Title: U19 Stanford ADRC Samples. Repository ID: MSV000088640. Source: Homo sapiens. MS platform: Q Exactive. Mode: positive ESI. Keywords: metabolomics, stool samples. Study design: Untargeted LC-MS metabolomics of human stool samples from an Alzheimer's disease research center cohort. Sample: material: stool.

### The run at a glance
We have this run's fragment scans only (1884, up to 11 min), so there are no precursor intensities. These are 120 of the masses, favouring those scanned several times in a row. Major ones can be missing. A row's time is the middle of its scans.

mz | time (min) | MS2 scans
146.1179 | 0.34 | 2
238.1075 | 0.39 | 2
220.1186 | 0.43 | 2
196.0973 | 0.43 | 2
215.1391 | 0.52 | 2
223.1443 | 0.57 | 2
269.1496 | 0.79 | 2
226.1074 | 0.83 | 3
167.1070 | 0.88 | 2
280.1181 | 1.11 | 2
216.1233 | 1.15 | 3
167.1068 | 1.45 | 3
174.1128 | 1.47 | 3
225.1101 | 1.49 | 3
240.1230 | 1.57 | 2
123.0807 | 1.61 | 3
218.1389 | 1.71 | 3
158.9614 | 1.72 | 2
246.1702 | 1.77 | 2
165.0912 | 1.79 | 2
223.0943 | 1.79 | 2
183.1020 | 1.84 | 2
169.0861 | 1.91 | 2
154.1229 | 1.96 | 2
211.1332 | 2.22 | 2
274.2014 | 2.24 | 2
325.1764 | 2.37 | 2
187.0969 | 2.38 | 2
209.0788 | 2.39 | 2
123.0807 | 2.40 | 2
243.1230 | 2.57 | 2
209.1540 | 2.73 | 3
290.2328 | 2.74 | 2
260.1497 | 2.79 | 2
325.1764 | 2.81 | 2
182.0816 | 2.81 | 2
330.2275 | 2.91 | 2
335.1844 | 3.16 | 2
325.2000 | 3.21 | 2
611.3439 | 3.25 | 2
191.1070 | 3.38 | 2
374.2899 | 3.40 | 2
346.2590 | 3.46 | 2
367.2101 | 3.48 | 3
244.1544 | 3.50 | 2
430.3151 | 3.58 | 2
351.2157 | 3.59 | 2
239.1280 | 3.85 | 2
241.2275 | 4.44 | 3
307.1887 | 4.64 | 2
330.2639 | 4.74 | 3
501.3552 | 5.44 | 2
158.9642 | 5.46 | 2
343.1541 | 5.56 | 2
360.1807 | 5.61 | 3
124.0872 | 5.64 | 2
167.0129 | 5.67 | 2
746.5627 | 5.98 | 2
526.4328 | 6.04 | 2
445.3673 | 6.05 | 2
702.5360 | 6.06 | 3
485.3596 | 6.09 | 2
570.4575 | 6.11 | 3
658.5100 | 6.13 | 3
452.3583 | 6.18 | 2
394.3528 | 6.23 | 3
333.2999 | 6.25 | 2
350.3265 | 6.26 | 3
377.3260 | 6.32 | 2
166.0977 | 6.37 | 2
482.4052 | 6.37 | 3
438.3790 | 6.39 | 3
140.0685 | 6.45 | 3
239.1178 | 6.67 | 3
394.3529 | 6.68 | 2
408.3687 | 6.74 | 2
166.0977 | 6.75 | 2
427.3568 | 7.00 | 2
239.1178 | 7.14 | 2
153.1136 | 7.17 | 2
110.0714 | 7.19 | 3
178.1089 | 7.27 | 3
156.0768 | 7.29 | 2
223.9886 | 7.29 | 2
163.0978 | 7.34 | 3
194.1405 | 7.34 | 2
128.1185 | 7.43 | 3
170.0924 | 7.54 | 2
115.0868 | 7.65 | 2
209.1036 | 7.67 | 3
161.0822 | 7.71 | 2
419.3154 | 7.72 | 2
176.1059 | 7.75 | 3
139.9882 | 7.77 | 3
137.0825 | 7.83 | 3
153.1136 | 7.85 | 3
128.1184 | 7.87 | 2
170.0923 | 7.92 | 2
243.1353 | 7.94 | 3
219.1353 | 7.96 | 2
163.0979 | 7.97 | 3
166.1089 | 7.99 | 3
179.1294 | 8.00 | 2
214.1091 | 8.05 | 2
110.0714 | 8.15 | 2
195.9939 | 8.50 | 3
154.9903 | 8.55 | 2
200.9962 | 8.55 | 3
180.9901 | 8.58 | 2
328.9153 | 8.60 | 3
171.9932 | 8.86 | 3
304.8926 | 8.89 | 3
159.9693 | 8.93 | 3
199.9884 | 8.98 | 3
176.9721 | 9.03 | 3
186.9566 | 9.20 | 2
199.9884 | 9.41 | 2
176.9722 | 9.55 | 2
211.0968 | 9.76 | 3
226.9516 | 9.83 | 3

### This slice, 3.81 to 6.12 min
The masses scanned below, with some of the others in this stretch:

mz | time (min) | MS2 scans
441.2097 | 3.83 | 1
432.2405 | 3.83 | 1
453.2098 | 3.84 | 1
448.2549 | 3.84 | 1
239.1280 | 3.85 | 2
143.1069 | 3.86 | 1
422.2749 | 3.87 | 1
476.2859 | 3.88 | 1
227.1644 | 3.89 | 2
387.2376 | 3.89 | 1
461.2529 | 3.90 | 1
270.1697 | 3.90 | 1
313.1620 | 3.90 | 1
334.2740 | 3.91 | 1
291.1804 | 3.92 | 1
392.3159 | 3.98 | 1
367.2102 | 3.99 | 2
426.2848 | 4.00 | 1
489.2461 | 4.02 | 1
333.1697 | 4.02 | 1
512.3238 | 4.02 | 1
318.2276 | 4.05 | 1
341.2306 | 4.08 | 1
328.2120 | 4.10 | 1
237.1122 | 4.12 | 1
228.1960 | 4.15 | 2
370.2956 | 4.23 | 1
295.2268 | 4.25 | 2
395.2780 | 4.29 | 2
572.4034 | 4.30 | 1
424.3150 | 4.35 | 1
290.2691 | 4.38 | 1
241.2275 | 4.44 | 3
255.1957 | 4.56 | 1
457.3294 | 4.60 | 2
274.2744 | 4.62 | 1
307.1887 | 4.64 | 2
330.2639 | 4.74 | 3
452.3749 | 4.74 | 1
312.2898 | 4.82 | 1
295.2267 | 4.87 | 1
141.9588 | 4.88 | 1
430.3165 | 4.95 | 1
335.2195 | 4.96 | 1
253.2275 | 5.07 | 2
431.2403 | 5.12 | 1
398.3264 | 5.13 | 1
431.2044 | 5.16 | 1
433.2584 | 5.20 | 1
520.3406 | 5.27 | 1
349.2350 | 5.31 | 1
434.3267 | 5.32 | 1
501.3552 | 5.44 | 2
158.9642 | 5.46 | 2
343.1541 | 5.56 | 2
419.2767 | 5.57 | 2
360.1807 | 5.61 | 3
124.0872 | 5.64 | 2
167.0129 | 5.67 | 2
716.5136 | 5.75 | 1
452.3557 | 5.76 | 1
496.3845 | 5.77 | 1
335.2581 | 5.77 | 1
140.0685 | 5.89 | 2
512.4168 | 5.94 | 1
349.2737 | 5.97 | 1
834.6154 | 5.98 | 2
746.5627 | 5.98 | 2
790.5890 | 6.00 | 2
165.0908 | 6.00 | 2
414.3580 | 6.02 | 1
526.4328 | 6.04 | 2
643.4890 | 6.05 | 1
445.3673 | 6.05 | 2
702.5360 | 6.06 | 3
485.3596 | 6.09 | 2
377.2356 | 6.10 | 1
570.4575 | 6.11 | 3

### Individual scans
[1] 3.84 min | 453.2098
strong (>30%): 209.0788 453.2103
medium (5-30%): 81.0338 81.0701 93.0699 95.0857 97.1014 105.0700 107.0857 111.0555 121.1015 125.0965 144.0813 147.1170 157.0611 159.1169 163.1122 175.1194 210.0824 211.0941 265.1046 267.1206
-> Tentative composition C21H34NaO9+. This scan alone may not settle the call.
Peak assignments: 81.0338: C5H5O+; 81.0701: C6H9+; 93.0699: C7H9+; 95.0857: C7H11+; 97.1014: C7H13+; 105.0700: C8H9+; 107.0857: C8H11+; 121.1015: C9H13+; 125.0965: C8H13O+; 147.1170: C11H15+; 159.1169: C12H15+; 163.1122: C11H15O+; 209.0788: C9H14NaO4+; 211.0941: C9H16NaO4+; 265.1046: C12H18NaO5+; 267.1206: C12H20NaO5+; 453.2103: precursor

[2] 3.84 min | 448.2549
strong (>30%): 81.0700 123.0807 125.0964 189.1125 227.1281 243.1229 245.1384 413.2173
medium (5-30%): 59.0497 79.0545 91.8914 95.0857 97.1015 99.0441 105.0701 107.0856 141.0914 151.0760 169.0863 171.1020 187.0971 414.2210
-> Tentative composition C21H38NO9+.
Peak assignments: 59.0497: C3H7O+; 79.0545: C6H7+; 81.0700: C6H9+; 95.0857: C7H11+; 97.1015: C7H13+; 99.0441: C5H7O2+; 105.0701: C8H9+; 107.0856: C8H11+; 123.0807: C8H11O+; 125.0964: C8H13O+; 141.0914: C8H13O2+; 151.0760: C9H11O2+; 169.0863: C9H13O3+; 171.1020: C9H15O3+; 187.0971: C9H15O4+; 189.1125: C9H17O4+; 227.1281: C12H19O4+; 243.1229: C12H19O5+; 245.1384: C12H21O5+; 413.2173: C21H33O8+ (H2O + NH3 lost)

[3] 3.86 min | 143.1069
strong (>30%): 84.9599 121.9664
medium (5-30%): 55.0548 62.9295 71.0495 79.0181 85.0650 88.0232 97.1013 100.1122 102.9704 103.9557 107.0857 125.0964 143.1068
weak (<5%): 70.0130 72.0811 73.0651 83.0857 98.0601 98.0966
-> Ion formula C8H15O2+; adduct and structure open. Much of the strong signal is not assigned to this ion.

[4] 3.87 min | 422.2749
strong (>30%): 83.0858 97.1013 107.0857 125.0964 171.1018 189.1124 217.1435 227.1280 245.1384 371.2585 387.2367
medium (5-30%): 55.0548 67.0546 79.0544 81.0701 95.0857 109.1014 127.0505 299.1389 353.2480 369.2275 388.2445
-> Tentative composition C20H40NO8+.
Peak assignments: 55.0548: C4H7+; 67.0546: C5H7+; 79.0544: C6H7+; 81.0701: C6H9+; 83.0858: C6H11+; 95.0857: C7H11+; 97.1013: C7H13+; 107.0857: C8H11+; 109.1014: C8H13+; 125.0964: C8H13O+; 171.1018: C9H15O3+; 189.1124: C9H17O4+; 217.1435: C11H21O4+; 227.1280: C12H19O4+; 245.1384: C12H21O5+; 369.2275: C20H33O6+ (2 H2O + NH3 lost)

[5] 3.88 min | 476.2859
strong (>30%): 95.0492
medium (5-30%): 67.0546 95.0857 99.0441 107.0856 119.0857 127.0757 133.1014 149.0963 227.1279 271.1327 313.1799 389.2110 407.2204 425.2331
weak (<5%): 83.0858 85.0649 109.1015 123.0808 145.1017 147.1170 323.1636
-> Low-mass fragments fit 149.0963 C10H13O+, 133.1014 C10H13+, 127.0757 C7H11O2+, 119.0857 C9H11+, 107.0856 C8H11+, 99.0441 C5H7O2+, 95.0857 C7H11+, 95.0492 C6H7O+, 67.0546 C5H7+.

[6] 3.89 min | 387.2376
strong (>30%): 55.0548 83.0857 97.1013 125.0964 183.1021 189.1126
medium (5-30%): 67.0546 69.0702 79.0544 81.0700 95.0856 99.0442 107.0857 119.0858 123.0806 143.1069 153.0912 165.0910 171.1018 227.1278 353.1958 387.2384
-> Ion formula C20H35O7+; adduct and structure open.
Peak assignments: 55.0548: C4H7+; 67.0546: C5H7+; 69.0702: C5H9+; 79.0544: C6H7+; 81.0700: C6H9+; 83.0857: C6H11+; 95.0856: C7H11+; 97.1013: C7H13+; 99.0442: C5H7O2+; 107.0857: C8H11+; 119.0858: C9H11+; 123.0806: C8H11O+; 125.0964: C8H13O+; 143.1069: C8H15O2+; 153.0912: C9H13O2+; 165.0910: C10H13O2+; 171.1018: C9H15O3+; 183.1021: C10H15O3+; 189.1126: C9H17O4+; 227.1278: C12H19O4+; 353.1958: C19H29O6+; 387.2384: precursor

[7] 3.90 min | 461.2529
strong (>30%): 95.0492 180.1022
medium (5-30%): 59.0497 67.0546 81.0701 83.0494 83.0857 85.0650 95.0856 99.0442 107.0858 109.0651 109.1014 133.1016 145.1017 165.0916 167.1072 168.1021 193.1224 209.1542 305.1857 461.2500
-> Tentative composition C24H38NaO7+. This scan alone may not settle the call.
Peak assignments: 59.0497: C3H7O+; 67.0546: C5H7+; 81.0701: C6H9+; 83.0494: C5H7O+; 83.0857: C6H11+; 85.0650: C5H9O+; 95.0492: C6H7O+; 95.0856: C7H11+; 99.0442: C5H7O2+; 107.0858: C8H11+; 109.0651: C7H9O+; 109.1014: C8H13+; 133.1016: C10H13+; 145.1017: C11H13+; 165.0916: C10H13O2+; 167.1072: C10H15O2+; 193.1224: C12H17O2+; 209.1542: C13H21O2+; 461.2500: precursor
Ranked candidates for C24H38O7 [M+Na]+: CCC(C)C(=O)OC1CC(OC)C=C2C=CC(C)C(CCC(O)CC(O)CC(=O)O)C21 10%; CCC(C)C(=O)OC1CC(CO)C=C2C=CC(C)C(CCC(O)CC(O)CC(=O)O)C21 8%; CCC(C)C(=O)OC1CC(O)C=C2C=CC(C)C(CCC(O)CC(O)CC(=O)O)C21C 6%; CCC(C)C(=O)OC1CC(C)C(O)C2=CC(O)C(C)C(CCC3CC(O)CC(=O)O3)C21 5%; CCC(C)C(=O)OC1CC(O)C=C2C=CC(C)C(CCC(CC(O)CC(=O)O)OC)C21 4%; not listed 67%

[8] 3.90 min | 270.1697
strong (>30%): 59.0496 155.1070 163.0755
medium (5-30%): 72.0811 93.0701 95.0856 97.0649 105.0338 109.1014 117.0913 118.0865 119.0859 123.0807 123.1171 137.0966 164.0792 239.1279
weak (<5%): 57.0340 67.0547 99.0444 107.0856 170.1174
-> Tentative composition C14H24NO4+. The call may need more than this one scan.
Peak assignments: 57.0340: C3H5O+; 59.0496: C3H7O+; 67.0547: C5H7+; 72.0811: C4H10N+; 93.0701: C7H9+; 95.0856: C7H11+; 97.0649: C6H9O+; 99.0444: C5H7O2+; 105.0338: C7H5O+; 107.0856: C8H11+; 109.1014: C8H13+; 117.0913: C6H13O2+; 118.0865: C5H12NO2+; 119.0859: C9H11+; 123.0807: C8H11O+; 123.1171: C9H15+; 137.0966: C9H13O+; 155.1070: C9H15O2+; 170.1174: C9H16NO2+; 239.1279: C13H19O4+ (CH5N lost)

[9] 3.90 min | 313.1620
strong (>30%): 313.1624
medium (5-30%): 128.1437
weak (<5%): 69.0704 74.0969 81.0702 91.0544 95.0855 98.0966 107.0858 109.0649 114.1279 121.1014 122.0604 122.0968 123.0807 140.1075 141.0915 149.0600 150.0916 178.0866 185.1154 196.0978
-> Ion formula C14H26NaO6+; adduct and structure open. This ion alone may not settle the call.

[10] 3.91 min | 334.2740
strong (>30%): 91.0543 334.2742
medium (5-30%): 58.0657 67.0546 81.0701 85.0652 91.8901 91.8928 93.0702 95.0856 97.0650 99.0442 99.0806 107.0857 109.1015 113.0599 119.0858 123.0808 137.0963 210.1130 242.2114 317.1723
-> Likely formula C21H36NO2 ([M]+, ion C21H36NO2+).
Peak assignments: 58.0657: C3H8N+; 67.0546: C5H7+; 81.0701: C6H9+; 85.0652: C5H9O+; 91.0543: C7H7+; 93.0702: C7H9+; 95.0856: C7H11+; 97.0650: C6H9O+; 99.0442: C5H7O2+; 99.0806: C6H11O+; 107.0857: C8H11+; 109.1015: C8H13+; 113.0599: C6H9O2+; 119.0858: C9H11+; 123.0808: C8H11O+; 137.0963: C9H13O+; 242.2114: C14H28NO2+ (C7H8 lost); 334.2742: precursor
Ranked candidates for C21H36NO2 [M]+: C[N+](C)(CCCCCCCCCCCC(=O)O)Cc1ccccc1 (in silico) 23%; not listed 77%

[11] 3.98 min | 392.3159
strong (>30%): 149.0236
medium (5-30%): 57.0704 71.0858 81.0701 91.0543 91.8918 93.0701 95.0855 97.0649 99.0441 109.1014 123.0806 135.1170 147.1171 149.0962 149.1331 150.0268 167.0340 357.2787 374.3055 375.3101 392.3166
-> Ion formula C24H42NO3+; adduct and structure open. Class: Steroids and steroid derivatives.
Peak assignments: 57.0704: C4H9+; 71.0858: C5H11+; 81.0701: C6H9+; 91.0543: C7H7+; 93.0701: C7H9+; 95.0855: C7H11+; 97.0649: C6H9O+; 99.0441: C5H7O2+; 109.1014: C8H13+; 123.0806: C8H11O+; 135.1170: C10H15+; 147.1171: C11H15+; 149.0236: C8H5O3+; 149.0962: C10H13O+; 149.1331: C11H17+; 357.2787: C24H37O2+ (H2O + NH3 lost); 374.3055: C24H40NO2+ (H2O lost); 392.3166: precursor

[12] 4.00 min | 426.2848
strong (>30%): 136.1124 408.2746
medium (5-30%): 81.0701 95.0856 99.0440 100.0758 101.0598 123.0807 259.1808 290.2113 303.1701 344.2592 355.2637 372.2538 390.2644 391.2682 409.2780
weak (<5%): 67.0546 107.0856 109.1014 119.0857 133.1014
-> Likely formula C23H39NO6 ([M+H]+, ion C23H40NO6+).
Peak assignments: 67.0546: C5H7+; 81.0701: C6H9+; 95.0856: C7H11+; 99.0440: C5H7O2+; 100.0758: C5H10NO+; 101.0598: C5H9O2+; 107.0856: C8H11+; 109.1014: C8H13+; 119.0857: C9H11+; 123.0807: C8H11O+; 133.1014: C10H13+; 136.1124: C9H14N+; 290.2113: C18H28NO2+; 344.2592: C22H34NO2+; 372.2538: C23H34NO3+ (3 H2O lost); 390.2644: C23H36NO4+ (2 H2O lost); 408.2746: C23H38NO5+ (H2O lost)

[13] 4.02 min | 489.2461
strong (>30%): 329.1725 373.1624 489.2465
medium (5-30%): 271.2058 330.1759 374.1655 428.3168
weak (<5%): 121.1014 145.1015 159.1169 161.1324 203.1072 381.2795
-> Likely formula C25H38O8 ([M+Na]+, ion C25H38NaO8+).
Peak assignments: 159.1169: C12H15+; 161.1324: C12H17+; 271.2058: C19H27O+; 329.1725: C18H26NaO4+; 373.1624: C19H26NaO6+; 489.2465: precursor
Ranked candidates for C25H38O8 [M+Na]+: CCC(C)(C)C(=O)OC1CC(C(=O)O)C=C2C=CC(C)C(CCC(O)CC(O)CC(=O)O)C21 24%; not listed 76%

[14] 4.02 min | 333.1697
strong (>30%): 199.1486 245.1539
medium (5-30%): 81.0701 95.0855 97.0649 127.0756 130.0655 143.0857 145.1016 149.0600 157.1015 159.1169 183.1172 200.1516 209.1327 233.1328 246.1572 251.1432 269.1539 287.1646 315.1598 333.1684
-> Ion formula C19H25O5+; adduct and structure open.
Peak assignments: 81.0701: C6H9+; 95.0855: C7H11+; 97.0649: C6H9O+; 127.0756: C7H11O2+; 143.0857: C11H11+; 145.1016: C11H13+; 149.0600: C9H9O2+; 157.1015: C12H13+; 159.1169: C12H15+; 183.1172: C14H15+; 199.1486: C15H19+; 209.1327: C16H17+; 233.1328: C18H17+; 245.1539: C16H21O2+ (C3H4O3 lost); 251.1432: C18H19O+; 269.1539: C18H21O2+ (CH2O2 + H2O lost); 287.1646: C18H23O3+ (CH2O2 lost); 315.1598: C19H23O4+ (H2O lost); 333.1684: precursor

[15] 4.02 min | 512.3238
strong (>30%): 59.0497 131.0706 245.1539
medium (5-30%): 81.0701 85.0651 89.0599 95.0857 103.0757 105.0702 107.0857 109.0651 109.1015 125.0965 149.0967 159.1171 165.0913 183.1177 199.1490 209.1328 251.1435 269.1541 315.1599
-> Low-mass fragments fit 159.1171 C12H15+, 149.0967 C10H13O+, 131.0706 C6H11O3+, 125.0965 C8H13O+, 109.1015 C8H13+, 109.0651 C7H9O+, 107.0857 C8H11+, 105.0702 C8H9+, 103.0757 C5H11O2+, 95.0857 C7H11+, 89.0599 C4H9O2+, 85.0651 C5H9O+, 81.0701 C6H9+, 59.0497 C3H7O+.

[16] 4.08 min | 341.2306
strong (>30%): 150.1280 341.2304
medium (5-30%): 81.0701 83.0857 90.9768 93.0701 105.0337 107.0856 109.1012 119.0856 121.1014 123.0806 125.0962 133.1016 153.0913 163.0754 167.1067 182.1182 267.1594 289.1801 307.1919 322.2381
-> Low-mass fragments fit 150.1280 C10H16N+, 133.1016 C10H13+, 125.0962 C8H13O+, 123.0806 C8H11O+, 121.1014 C9H13+, 119.0856 C9H11+, 109.1012 C8H13+, 107.0856 C8H11+, 93.0701 C7H9+, 83.0857 C6H11+, 81.0701 C6H9+.

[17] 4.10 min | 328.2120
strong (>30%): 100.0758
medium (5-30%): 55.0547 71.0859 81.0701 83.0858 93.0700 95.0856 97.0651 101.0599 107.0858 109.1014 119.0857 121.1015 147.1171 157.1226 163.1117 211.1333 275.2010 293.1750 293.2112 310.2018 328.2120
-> Ion formula C17H30NO5+; adduct and structure open.
Peak assignments: 55.0547: C4H7+; 71.0859: C5H11+; 81.0701: C6H9+; 83.0858: C6H11+; 93.0700: C7H9+; 95.0856: C7H11+; 97.0651: C6H9O+; 100.0758: C5H10NO+; 101.0599: C5H9O2+; 107.0858: C8H11+; 109.1014: C8H13+; 119.0857: C9H11+; 121.1015: C9H13+; 147.1171: C11H15+; 157.1226: C9H17O2+; 163.1117: C11H15O+; 211.1333: C12H19O3+; 293.1750: C17H25O4+ (H2O + NH3 lost); 310.2018: C17H28NO4+ (H2O lost); 328.2120: precursor

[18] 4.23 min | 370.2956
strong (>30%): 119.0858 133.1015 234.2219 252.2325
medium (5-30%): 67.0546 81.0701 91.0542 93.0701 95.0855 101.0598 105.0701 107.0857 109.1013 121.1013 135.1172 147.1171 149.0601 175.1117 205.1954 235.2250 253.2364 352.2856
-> Ion formula C21H40NO4+; adduct and structure open.
Peak assignments: 67.0546: C5H7+; 81.0701: C6H9+; 91.0542: C7H7+; 93.0701: C7H9+; 95.0855: C7H11+; 101.0598: C5H9O2+; 105.0701: C8H9+; 107.0857: C8H11+; 109.1013: C8H13+; 119.0858: C9H11+; 121.1013: C9H13+; 133.1015: C10H13+; 135.1172: C10H15+; 147.1171: C11H15+; 149.0601: C9H9O2+; 175.1117: C12H15O+; 205.1954: C15H25+; 234.2219: C16H28N+; 252.2325: C16H30NO+; 352.2856: C21H38NO3+ (H2O lost)

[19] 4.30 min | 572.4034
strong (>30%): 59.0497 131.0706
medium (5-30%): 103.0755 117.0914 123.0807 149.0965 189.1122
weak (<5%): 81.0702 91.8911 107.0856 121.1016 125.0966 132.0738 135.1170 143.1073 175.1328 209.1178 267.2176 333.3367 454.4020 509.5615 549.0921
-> Likely formula C27H54O11 ([M+NH4]+, ion C27H58NO11+).
Peak assignments: 59.0497: C3H7O+; 103.0755: C5H11O2+; 107.0856: C8H11+; 117.0914: C6H13O2+; 123.0807: C8H11O+; 125.0966: C8H13O+; 131.0706: C6H11O3+; 143.1073: C8H15O2+; 149.0965: C10H13O+; 189.1122: C9H17O4+; 209.1178: C12H17O3+
Ranked candidates for C27H54O11 [M+NH4]+: CC(O)COC(C)COC(C)COC(C)COC(C)COC(C)COC(C)COC(C)COC(C)C(=O)O (in silico) 10%; CC(O)COC(C)COC(C)COC(C)C(=O)OC(C)COC(C)COC(C)COC(C)COC(C)CO 8%; CC(O)COC(C)COC(C)COC(C)COC(C)COC(C)COC(C)COC(C)COCCC(=O)O 7%; not listed 75%

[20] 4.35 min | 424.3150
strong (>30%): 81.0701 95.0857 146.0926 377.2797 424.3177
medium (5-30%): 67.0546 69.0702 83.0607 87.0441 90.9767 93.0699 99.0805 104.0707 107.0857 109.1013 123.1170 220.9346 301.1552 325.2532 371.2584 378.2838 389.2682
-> Low-mass fragments fit 146.0926 C5H12N3O2+, 123.1170 C9H15+, 109.1013 C8H13+, 107.0857 C8H11+, 104.0707 C4H10NO2+, 99.0805 C6H11O+, 95.0857 C7H11+, 93.0699 C7H9+, 87.0441 C4H7O2+, 83.0607 C4H7N2+, 81.0701 C6H9+, 69.0702 C5H9+, 67.0546 C5H7+.

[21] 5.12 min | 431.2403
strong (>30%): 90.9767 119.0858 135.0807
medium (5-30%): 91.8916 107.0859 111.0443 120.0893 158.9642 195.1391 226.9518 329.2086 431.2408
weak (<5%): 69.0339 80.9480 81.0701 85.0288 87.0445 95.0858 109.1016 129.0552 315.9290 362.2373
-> Low-mass fragments fit 135.0807 C9H11O+, 119.0858 C9H11+, 111.0443 C6H7O2+, 107.0859 C8H11+.

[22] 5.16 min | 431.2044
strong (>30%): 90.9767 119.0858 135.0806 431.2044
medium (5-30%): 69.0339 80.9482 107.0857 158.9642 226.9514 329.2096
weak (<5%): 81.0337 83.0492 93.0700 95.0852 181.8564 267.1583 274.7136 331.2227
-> Likely formula C22H32O7 ([M+Na]+, ion C22H32NaO7+). This ion alone may not settle the call.
Peak assignments: 69.0339: C4H5O+; 81.0337: C5H5O+; 107.0857: C8H11+; 119.0858: C9H11+; 135.0806: C9H11O+; 329.2096: C19H30NaO3+; 431.2044: precursor

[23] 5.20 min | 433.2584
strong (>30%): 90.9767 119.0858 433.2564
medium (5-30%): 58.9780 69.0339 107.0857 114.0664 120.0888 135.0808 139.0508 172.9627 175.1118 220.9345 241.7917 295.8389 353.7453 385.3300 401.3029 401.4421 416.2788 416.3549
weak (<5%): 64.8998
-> Low-mass fragments fit 139.0508 C6H7N2O2+, 135.0808 C9H11O+, 119.0858 C9H11+, 114.0664 C4H8N3O+, 107.0857 C8H11+, 69.0339 C4H5O+.

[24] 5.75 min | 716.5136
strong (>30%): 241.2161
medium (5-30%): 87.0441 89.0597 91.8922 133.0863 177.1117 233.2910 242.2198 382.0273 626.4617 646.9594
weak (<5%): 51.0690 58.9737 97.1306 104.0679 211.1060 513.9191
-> Low-mass fragments fit 133.0863 C6H13O3+, 89.0597 C4H9O2+, 87.0441 C4H7O2+. Often a marker: 89.0597 (polyethylene glycol unit); isomers are possible.

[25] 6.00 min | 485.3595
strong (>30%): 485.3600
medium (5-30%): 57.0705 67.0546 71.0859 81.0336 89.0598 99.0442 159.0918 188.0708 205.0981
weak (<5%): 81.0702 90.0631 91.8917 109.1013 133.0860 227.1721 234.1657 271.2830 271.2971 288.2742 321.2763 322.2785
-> Tentative composition C29H50NaO4+. This ion alone may not settle the call.
Peak assignments: 57.0705: C4H9+; 67.0546: C5H7+; 71.0859: C5H11+; 81.0336: C5H5O+; 81.0702: C6H9+; 99.0442: C5H7O2+; 109.1013: C8H13+; 321.2763: C19H38NaO2+; 485.3600: precursor

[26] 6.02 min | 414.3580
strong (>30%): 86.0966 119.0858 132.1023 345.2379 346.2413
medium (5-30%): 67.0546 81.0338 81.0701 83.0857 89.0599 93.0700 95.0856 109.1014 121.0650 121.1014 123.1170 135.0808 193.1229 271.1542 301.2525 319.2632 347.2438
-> Ion formula C24H48NO4+; adduct and structure open. Class: Carboxylic acids and derivatives. This scan alone may not settle the call.
Peak assignments: 67.0546: C5H7+; 81.0338: C5H5O+; 81.0701: C6H9+; 83.0857: C6H11+; 86.0966: C5H12N+; 93.0700: C7H9+; 95.0856: C7H11+; 109.1014: C8H13+; 119.0858: C9H11+; 121.0650: C8H9O+; 121.1014: C9H13+; 123.1170: C9H15+; 132.1023: C6H14NO2+; 135.0808: C9H11O+; 193.1229: C12H17O2+; 301.2525: C21H33O+; 319.2632: C21H35O2+

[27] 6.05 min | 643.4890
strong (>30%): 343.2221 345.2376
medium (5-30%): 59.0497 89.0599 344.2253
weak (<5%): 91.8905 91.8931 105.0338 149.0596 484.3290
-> Low-mass fragments fit 89.0599 C4H9O2+, 59.0497 C3H7O+.

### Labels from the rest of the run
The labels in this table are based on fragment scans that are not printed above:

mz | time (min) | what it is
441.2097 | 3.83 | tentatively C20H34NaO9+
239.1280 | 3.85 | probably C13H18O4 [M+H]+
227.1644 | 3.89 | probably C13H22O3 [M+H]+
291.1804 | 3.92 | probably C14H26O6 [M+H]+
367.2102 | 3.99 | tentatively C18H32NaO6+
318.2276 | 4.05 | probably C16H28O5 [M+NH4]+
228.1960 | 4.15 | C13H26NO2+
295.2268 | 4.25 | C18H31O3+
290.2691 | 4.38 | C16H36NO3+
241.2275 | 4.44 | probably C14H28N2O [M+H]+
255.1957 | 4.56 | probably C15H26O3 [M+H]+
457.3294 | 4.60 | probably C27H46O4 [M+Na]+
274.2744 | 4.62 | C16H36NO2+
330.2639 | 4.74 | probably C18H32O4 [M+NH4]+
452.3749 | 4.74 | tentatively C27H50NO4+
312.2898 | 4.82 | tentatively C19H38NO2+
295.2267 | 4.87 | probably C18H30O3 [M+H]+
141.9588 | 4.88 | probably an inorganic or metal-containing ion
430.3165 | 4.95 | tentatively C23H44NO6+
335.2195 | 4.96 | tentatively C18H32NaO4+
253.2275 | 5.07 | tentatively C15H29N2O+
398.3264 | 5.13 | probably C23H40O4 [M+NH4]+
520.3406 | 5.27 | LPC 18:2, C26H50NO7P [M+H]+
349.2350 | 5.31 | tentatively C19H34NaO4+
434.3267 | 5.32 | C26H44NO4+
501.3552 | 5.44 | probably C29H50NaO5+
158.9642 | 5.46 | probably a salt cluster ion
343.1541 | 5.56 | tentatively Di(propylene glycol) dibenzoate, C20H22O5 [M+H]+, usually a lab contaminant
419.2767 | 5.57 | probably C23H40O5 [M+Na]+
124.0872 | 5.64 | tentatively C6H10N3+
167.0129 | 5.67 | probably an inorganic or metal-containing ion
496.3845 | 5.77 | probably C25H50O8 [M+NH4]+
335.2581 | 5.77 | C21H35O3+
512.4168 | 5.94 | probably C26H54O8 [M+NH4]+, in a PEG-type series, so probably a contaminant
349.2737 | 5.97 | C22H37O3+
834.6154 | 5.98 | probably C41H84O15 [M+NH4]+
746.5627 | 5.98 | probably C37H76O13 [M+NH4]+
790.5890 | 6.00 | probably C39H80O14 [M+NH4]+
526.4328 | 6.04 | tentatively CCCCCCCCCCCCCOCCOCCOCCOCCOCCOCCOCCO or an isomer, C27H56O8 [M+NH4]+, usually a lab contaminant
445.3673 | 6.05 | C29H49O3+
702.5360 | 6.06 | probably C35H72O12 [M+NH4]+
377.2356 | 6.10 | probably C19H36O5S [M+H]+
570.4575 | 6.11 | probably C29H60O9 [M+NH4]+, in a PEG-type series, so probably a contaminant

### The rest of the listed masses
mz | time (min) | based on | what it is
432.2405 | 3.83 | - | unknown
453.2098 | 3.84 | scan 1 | tentatively C21H34NaO9+
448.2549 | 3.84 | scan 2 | tentatively C21H38NO9+
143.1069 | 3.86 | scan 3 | probably C8H15O2+ (the spectrum may be mixed)
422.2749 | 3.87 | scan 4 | tentatively C20H40NO8+
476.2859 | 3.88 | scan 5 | unknown
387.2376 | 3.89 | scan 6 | C20H35O7+
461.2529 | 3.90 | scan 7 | tentatively C24H38NaO7+
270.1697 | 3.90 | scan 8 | tentatively C14H24NO4+
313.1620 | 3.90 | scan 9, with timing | probably [M+Na]+ of the molecule that gives 291.1804 (C14H26O6)
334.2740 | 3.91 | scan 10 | probably C21H36NO2 [M]+
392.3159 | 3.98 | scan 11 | C24H42NO3+
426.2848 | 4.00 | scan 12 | probably C23H39NO6 [M+H]+
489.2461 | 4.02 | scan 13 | probably C25H38O8 [M+Na]+
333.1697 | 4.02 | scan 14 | C19H25O5+
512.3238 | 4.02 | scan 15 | unknown
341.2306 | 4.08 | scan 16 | unknown
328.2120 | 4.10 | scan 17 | C17H30NO5+
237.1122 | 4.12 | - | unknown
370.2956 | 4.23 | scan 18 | C21H40NO4+
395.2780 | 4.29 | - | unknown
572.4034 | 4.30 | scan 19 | probably C27H54O11 [M+NH4]+
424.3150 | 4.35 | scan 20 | unknown
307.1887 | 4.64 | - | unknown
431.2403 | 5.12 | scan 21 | unknown
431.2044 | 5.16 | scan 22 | probably C22H32O7 [M+Na]+
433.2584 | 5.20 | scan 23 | unknown
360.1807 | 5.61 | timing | probably [M+NH4]+ of the molecule that gives 343.1541 (tentatively Di(propylene glycol) dibenzoate), usually a lab contaminant
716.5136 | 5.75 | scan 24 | unknown
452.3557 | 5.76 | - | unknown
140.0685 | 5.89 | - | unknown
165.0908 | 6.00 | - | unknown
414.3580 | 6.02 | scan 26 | probably C24H48NO4+
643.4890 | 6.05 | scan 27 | unknown
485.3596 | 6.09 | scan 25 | tentatively C29H50NaO4+

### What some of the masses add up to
- At 3.92 min, 2 masses probably come from one molecule, C14H26O6: 291.1804 [M+H]+ and 313.1620 [M+Na]+.
- At 5.56 min, 2 masses probably come from one molecule, tentatively Di(propylene glycol) dibenzoate (C20H22O5), usually a lab contaminant: 343.1541 [M+H]+ and 360.1807 [M+NH4]+.